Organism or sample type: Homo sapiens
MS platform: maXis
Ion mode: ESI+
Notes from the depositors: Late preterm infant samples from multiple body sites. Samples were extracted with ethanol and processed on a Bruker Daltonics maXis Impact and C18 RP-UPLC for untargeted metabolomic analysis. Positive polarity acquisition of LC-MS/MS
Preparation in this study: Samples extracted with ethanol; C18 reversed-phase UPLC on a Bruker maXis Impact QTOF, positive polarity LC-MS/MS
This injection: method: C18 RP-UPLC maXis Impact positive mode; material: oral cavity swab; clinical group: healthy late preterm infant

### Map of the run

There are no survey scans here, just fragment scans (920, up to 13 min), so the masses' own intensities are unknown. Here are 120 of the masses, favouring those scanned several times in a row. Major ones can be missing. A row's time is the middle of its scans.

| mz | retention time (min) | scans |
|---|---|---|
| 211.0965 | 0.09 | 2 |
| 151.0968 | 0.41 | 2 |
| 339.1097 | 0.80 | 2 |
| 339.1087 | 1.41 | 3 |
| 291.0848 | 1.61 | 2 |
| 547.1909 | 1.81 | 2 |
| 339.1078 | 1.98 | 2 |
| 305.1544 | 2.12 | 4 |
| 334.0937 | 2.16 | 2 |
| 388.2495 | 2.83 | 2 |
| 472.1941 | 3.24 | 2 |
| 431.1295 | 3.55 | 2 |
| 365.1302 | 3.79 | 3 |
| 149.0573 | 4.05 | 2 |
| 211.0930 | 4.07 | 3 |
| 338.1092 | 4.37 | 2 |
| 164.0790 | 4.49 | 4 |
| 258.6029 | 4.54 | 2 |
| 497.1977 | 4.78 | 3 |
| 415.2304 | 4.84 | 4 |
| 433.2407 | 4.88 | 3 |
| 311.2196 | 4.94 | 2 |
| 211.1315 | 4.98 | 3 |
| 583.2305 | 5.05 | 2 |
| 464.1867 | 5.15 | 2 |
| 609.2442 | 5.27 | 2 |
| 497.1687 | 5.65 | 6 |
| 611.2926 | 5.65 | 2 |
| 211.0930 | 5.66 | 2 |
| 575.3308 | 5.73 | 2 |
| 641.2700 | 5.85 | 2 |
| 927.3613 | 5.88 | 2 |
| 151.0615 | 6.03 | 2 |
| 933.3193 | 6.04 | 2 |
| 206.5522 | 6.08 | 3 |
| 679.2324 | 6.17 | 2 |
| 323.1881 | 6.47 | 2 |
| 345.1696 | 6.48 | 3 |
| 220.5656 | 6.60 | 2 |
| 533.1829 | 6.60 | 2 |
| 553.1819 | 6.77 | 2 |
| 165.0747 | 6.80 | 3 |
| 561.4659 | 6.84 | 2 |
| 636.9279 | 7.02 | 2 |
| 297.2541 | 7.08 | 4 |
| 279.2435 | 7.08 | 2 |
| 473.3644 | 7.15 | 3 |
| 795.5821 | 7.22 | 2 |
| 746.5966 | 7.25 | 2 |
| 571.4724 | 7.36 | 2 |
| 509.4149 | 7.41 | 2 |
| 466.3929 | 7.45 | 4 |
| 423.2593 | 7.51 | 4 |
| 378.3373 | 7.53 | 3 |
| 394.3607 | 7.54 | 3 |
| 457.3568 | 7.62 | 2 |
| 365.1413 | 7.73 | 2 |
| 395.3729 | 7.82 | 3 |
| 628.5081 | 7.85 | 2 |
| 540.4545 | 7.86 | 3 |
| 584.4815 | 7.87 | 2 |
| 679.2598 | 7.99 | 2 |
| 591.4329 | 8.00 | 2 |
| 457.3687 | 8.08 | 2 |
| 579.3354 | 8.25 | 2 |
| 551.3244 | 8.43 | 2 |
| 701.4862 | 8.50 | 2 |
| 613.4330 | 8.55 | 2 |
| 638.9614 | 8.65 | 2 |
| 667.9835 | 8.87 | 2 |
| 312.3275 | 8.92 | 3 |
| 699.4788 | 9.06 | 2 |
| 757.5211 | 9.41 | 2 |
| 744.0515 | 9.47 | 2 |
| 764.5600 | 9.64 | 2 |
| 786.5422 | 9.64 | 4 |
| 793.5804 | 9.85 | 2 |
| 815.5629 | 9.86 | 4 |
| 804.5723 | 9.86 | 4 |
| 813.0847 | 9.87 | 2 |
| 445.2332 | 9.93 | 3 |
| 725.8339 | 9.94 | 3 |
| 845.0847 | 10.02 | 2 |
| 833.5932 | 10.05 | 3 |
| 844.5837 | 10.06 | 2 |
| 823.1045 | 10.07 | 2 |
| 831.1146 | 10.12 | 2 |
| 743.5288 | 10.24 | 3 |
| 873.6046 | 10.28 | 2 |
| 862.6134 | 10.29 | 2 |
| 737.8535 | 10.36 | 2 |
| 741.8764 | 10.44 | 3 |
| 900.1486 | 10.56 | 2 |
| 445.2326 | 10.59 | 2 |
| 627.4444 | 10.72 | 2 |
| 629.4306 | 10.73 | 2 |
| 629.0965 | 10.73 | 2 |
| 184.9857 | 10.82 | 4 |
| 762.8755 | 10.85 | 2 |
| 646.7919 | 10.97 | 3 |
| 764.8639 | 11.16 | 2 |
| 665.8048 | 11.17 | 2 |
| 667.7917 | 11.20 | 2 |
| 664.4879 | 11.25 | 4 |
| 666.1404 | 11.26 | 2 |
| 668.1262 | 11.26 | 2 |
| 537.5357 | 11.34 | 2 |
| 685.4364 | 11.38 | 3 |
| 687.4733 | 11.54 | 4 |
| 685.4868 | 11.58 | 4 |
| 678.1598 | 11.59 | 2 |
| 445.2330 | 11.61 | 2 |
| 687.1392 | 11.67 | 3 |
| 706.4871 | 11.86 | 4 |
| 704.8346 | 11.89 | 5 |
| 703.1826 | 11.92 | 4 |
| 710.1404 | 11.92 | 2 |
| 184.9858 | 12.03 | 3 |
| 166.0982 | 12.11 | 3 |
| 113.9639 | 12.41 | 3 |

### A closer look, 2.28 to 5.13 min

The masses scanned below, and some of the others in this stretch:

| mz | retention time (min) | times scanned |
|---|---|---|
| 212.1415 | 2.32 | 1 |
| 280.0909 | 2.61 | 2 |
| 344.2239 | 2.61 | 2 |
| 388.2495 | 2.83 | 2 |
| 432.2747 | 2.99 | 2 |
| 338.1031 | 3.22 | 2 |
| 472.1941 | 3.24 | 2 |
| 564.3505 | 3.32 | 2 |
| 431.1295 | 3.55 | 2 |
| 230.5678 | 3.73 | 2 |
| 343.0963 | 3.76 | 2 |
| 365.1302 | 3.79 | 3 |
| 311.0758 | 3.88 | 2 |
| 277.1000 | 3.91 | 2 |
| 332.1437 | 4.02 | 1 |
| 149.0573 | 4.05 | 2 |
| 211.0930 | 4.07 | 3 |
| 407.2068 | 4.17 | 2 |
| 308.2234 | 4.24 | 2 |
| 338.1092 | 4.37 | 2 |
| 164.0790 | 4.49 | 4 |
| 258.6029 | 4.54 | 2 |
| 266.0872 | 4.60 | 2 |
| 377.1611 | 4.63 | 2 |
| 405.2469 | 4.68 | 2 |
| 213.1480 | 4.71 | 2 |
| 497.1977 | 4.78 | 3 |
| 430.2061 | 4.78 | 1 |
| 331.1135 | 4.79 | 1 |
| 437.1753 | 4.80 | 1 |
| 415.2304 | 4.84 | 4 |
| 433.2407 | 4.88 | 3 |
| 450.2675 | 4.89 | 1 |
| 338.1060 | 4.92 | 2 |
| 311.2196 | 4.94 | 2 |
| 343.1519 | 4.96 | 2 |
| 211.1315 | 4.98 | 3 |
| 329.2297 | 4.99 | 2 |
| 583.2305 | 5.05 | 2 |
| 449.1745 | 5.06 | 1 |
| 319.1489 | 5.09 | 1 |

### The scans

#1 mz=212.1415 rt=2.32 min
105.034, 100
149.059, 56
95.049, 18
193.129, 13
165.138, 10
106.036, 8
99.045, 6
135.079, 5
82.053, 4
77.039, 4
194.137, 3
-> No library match. Ranked ion formulas (unconfirmed): C8H23NO3P+ 0.29.

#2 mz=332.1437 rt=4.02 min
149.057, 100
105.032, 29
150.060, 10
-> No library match. Ranked ion formulas (unconfirmed): C17H22N3O2S+ 0.52. If right, neutral C17H21N3O2S, [M+H]+.

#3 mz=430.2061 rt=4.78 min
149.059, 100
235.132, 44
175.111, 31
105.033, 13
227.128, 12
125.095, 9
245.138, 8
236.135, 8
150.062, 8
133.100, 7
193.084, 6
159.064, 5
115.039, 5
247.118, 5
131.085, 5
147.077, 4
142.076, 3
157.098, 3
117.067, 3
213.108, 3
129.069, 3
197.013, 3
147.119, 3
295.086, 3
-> Likely formula C20H28O9 ([M+NH4]+, ion C20H32NO9+). This scan alone may not settle the call.
Annotated peaks: 105.033 C7H5O+ | 115.039 C5H7O3+ | 125.095 C8H13O+ | 131.085 C10H11+ | 133.100 C10H13+ | 149.059 C9H9O2+ | 159.064 C7H11O4+ | 175.111 C12H15O+ | 193.084 C11H13O3+ | 227.128 C12H19O4+ | 235.132 C14H19O3+ | 245.138 C12H21O5+ | 247.118 C11H19O6+

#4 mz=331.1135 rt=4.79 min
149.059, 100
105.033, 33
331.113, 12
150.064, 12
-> Likely formula C16H20O6 ([M+Na]+, ion C16H20NaO6+).
Ranked candidates for C16H20O6 [M+Na]+: 2-[2-(2-prop-2-enoyloxyethoxy)ethoxy]ethyl benzoate, C=CC(=O)OCCOCCOCCOC(=O)c1ccccc1: 0.09 | CCOC(=O)CC1(C2(c3ccccc3)OCCO2)OCCO1: 0.08 | not listed: 0.83

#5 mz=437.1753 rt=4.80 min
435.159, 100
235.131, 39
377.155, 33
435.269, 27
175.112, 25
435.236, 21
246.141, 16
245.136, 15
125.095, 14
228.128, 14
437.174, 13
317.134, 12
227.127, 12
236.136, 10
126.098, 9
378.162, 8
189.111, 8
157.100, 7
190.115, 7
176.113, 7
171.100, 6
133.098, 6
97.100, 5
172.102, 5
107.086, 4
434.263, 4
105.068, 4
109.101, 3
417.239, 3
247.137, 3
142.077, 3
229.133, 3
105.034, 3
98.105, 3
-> Likely formula C20H30O9 ([M+Na]+, ion C20H30NaO9+).
Annotated peaks: 97.100 C7H13+ | 107.086 C8H11+ | 171.100 C7H16NaO3+ | 189.111 C9H17O4+ | 317.134 C16H22NaO5+ | 377.155 C18H26NaO7+ | 437.174 C20H30NaO9+ precursor

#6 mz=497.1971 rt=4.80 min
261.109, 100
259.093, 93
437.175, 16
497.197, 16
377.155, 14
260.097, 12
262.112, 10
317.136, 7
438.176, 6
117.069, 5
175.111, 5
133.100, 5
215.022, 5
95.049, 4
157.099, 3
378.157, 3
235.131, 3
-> Ion formula probably C22H34NaO11+. This scan alone may not settle the call.
Annotated peaks: 259.093 C13H16NaO4+ | 261.109 C13H18NaO4+ | 317.136 C16H22NaO5+ | 377.155 C18H26NaO7+ | 437.175 C20H30NaO9+ | 497.197 C22H34NaO11+ precursor

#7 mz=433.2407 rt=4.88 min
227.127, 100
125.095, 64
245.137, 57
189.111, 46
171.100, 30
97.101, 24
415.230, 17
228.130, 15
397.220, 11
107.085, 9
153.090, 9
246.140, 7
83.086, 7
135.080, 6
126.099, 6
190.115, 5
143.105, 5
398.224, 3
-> Ion formula probably C21H37O9+.
Annotated peaks: 83.086 C6H11+ | 97.101 C7H13+ | 107.085 C8H11+ | 125.095 C8H13O+ | 135.080 C9H11O+ | 143.105 C8H15O2+ | 153.090 C9H13O2+ | 171.100 C9H15O3+ | 189.111 C9H17O4+ | 227.127 C12H19O4+ | 245.137 C12H21O5+ | 397.220 C21H33O7+ | 415.230 C21H35O8+

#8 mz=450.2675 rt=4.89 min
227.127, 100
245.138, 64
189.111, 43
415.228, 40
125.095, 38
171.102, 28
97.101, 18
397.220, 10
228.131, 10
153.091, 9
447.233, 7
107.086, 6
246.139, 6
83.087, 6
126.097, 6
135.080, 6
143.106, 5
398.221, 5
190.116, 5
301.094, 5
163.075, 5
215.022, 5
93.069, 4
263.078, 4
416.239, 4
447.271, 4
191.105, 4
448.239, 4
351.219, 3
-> Ion formula probably C21H40NO9+.
Annotated peaks: 83.087 C6H11+ | 93.069 C7H9+ | 97.101 C7H13+ | 107.086 C8H11+ | 125.095 C8H13O+ | 135.080 C9H11O+ | 143.106 C8H15O2+ | 153.091 C9H13O2+ | 163.075 C10H11O2+ | 171.102 C9H15O3+ | 189.111 C9H17O4+ | 227.127 C12H19O4+ | 245.138 C12H21O5+ | 263.078 C10H15O8+ | 397.220 C21H33O7+ | 398.221 C20H32NO7+

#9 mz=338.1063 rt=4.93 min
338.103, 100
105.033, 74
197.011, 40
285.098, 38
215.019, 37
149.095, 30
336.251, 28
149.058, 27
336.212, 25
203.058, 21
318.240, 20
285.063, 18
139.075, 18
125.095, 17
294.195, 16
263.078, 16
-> Ion formula probably C18H18NaO5+. What was isolated is the M+1 isotope of that ion.

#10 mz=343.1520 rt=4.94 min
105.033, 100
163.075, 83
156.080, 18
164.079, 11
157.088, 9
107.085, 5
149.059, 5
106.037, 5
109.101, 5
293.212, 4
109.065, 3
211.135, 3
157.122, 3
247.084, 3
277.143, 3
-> Likely formula C20H22O5 ([M+H]+, ion C20H23O5+).
Annotated peaks: 105.033 C7H5O+ | 107.085 C8H11+ | 109.101 C8H13+ | 149.059 C9H9O2+ | 157.088 C8H13O3+ | 163.075 C10H11O2+

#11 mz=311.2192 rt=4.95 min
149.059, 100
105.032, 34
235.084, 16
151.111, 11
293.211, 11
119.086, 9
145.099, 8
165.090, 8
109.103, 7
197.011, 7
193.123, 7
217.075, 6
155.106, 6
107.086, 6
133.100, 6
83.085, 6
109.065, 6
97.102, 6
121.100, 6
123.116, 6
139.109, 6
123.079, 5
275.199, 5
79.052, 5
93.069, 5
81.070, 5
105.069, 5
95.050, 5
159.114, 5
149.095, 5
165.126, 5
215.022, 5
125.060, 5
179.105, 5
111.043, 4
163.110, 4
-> The ion is C18H31O4+. This scan alone may not settle the call.
Annotated peaks: 81.070 C6H9+ | 83.085 C6H11+ | 93.069 C7H9+ | 95.050 C6H7O+ | 97.102 C7H13+ | 105.032 C7H5O+ | 105.069 C8H9+ | 107.086 C8H11+ | 109.065 C7H9O+ | 109.103 C8H13+ | 111.043 C6H7O2+ | 119.086 C9H11+ | 121.100 C9H13+ | 123.079 C8H11O+ | 123.116 C9H15+ | 125.060 C7H9O2+ | 133.100 C10H13+ | 149.059 C9H9O2+ | 149.095 C10H13O+ | 151.111 C10H15O+ | 155.106 C9H15O2+ | 165.090 C10H13O2+ | 179.105 C11H15O2+ | 193.123 C12H17O2+ | 275.199 C18H27O2+ | 293.211 C18H29O3+

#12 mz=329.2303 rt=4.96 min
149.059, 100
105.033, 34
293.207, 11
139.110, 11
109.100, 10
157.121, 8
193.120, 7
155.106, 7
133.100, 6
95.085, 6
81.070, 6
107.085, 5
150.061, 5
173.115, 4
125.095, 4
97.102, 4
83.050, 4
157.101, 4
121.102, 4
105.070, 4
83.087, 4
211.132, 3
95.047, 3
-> Tentatively the lipid FA 18:2;O3 (C18H32O5, [M+H]+).
Annotated peaks: 81.070 C6H9+ | 95.085 C7H11+ | 105.033 C7H5O+ | 107.085 C8H11+ | 109.100 C8H13+ | 125.095 C8H13O+ | 133.100 C10H13+ | 139.110 C9H15O+ | 149.059 C9H9O2+ | 155.106 C9H15O2+ | 157.121 C9H17O2+

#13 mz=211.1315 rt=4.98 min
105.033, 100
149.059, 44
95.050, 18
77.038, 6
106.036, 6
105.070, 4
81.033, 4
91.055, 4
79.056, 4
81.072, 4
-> Likely formula C12H18O3 ([M+H]+, ion C12H19O3+).
Annotated peaks: 77.038 C6H5+ | 81.033 C5H5O+ | 91.055 C7H7+ | 95.050 C6H7O+ | 105.033 C7H5O+ | 105.070 C8H9+ | 149.059 C9H9O2+

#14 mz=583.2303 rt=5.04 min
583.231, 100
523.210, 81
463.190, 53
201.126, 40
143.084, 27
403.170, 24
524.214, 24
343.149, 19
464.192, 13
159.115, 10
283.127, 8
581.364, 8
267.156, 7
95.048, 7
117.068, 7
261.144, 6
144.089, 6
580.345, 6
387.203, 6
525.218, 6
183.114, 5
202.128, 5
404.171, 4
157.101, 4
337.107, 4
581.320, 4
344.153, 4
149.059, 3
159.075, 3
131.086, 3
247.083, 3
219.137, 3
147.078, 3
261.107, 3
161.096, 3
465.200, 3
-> Ion formula probably C26H40NaO13+.
Annotated peaks: 261.144 C14H22NaO3+ | 267.156 C13H24NaO4+ | 343.149 C18H24NaO5+ | 403.170 C20H28NaO7+ | 463.190 C22H32NaO9+ | 523.210 C24H36NaO11+ | 583.231 C26H40NaO13+ precursor

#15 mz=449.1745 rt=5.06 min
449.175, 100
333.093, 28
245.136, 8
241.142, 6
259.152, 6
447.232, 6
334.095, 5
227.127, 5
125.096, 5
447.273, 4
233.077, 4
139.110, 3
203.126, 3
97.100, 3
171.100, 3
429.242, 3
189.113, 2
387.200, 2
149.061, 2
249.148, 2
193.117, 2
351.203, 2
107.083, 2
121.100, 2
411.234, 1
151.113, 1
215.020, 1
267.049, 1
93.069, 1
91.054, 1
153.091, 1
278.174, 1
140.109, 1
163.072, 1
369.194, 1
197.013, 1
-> Ion formula probably C21H30NaO9+. This scan alone may not settle the call.
Annotated peaks: 91.054 C7H7+ | 97.100 C7H13+ | 125.096 C8H13O+ | 149.061 C9H9O2+ | 151.113 C10H15O+ | 153.091 C9H13O2+ | 163.072 C8H12NaO2+ | 189.113 C9H17O4+ | 203.126 C10H19O4+ | 215.020 C8H7O7+ | 233.077 C11H14NaO4+ | 333.093 C15H18NaO7+ | 369.194 C19H29O7+ | 449.175 C21H30NaO9+ precursor

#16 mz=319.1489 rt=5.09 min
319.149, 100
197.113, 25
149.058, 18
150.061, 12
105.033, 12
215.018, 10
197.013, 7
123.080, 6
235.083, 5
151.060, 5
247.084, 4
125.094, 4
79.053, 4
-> Likely formula C16H24O5 ([M+Na]+, ion C16H24NaO5+). Likely class: Benzene and substituted derivatives. This scan alone may not settle the call.
Annotated peaks: 125.094 C6H14NaO+ | 197.113 C9H18NaO3+ | 319.149 C16H24NaO5+ precursor
Ranked candidates for C16H24O5 [M+Na]+: 2-[2-(2-propoxyethoxy)ethoxy]ethyl benzoate, CCCOCCOCCOCCOC(=O)c1ccccc1 (in silico): 0.11 | 2-[2-(2-propan-2-yloxyethoxy)ethoxy]ethyl benzoate, CC(C)OCCOCCOCCOC(=O)c1ccccc1: 0.09 | [(2R,3S)-2,3,6-trihydroxy-2,6-dimethylheptyl] benzoate, CC(C)(O)CCC(O)C(C)(O)COC(=O)c1ccccc1: 0.03 | CC(CO)OCC(C)OCC(C)OC(=O)c1ccccc1: 0.03 | not listed: 0.74

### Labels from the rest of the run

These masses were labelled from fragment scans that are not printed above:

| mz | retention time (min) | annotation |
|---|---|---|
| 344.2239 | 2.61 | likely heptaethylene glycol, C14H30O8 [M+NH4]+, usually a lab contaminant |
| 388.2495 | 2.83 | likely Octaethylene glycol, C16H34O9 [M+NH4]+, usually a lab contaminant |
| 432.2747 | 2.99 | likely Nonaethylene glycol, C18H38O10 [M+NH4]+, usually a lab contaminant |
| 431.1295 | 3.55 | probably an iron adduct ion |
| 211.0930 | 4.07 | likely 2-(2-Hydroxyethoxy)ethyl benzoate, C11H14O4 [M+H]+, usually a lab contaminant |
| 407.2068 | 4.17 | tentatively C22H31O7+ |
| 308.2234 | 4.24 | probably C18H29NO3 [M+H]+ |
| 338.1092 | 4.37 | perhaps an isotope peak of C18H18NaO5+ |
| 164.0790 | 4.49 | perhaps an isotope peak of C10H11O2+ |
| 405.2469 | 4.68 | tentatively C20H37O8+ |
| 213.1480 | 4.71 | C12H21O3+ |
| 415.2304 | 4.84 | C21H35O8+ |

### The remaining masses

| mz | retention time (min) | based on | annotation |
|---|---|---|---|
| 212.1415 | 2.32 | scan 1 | unassigned |
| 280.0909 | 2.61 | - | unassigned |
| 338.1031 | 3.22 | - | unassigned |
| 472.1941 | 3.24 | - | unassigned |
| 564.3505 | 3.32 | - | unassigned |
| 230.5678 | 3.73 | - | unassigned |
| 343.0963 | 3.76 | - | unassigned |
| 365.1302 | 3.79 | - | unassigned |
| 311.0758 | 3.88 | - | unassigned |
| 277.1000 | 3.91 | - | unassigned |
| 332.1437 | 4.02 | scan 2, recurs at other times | unassigned (perhaps background, or a peak's tail) |
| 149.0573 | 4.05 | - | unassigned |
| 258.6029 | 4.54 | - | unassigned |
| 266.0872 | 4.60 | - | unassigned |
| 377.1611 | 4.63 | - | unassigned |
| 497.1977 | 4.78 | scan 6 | tentatively C22H34NaO11+ |
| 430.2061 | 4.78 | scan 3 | probably C20H28O9 [M+NH4]+ |
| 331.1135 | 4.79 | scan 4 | probably C16H20O6 [M+Na]+ |
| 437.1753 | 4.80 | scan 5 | probably C20H30O9 [M+Na]+ |
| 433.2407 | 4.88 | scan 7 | tentatively C21H37O9+ |
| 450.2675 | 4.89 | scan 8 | tentatively C21H40NO9+ |
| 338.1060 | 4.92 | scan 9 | perhaps an isotope peak of C18H18NaO5+ |
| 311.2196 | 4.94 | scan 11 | probably C18H31O4+ |
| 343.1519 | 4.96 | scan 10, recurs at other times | probably C20H22O5 [M+H]+ (perhaps background, or a peak's tail) |
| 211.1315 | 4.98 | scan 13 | probably C12H18O3 [M+H]+ |
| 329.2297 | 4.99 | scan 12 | tentatively FA 18:2;O3, C18H32O5 [M+H]+ |
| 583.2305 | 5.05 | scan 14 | tentatively C26H40NaO13+ |
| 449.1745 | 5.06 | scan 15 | tentatively C21H30NaO9+ |
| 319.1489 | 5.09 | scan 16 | probably C16H24O5 [M+Na]+ |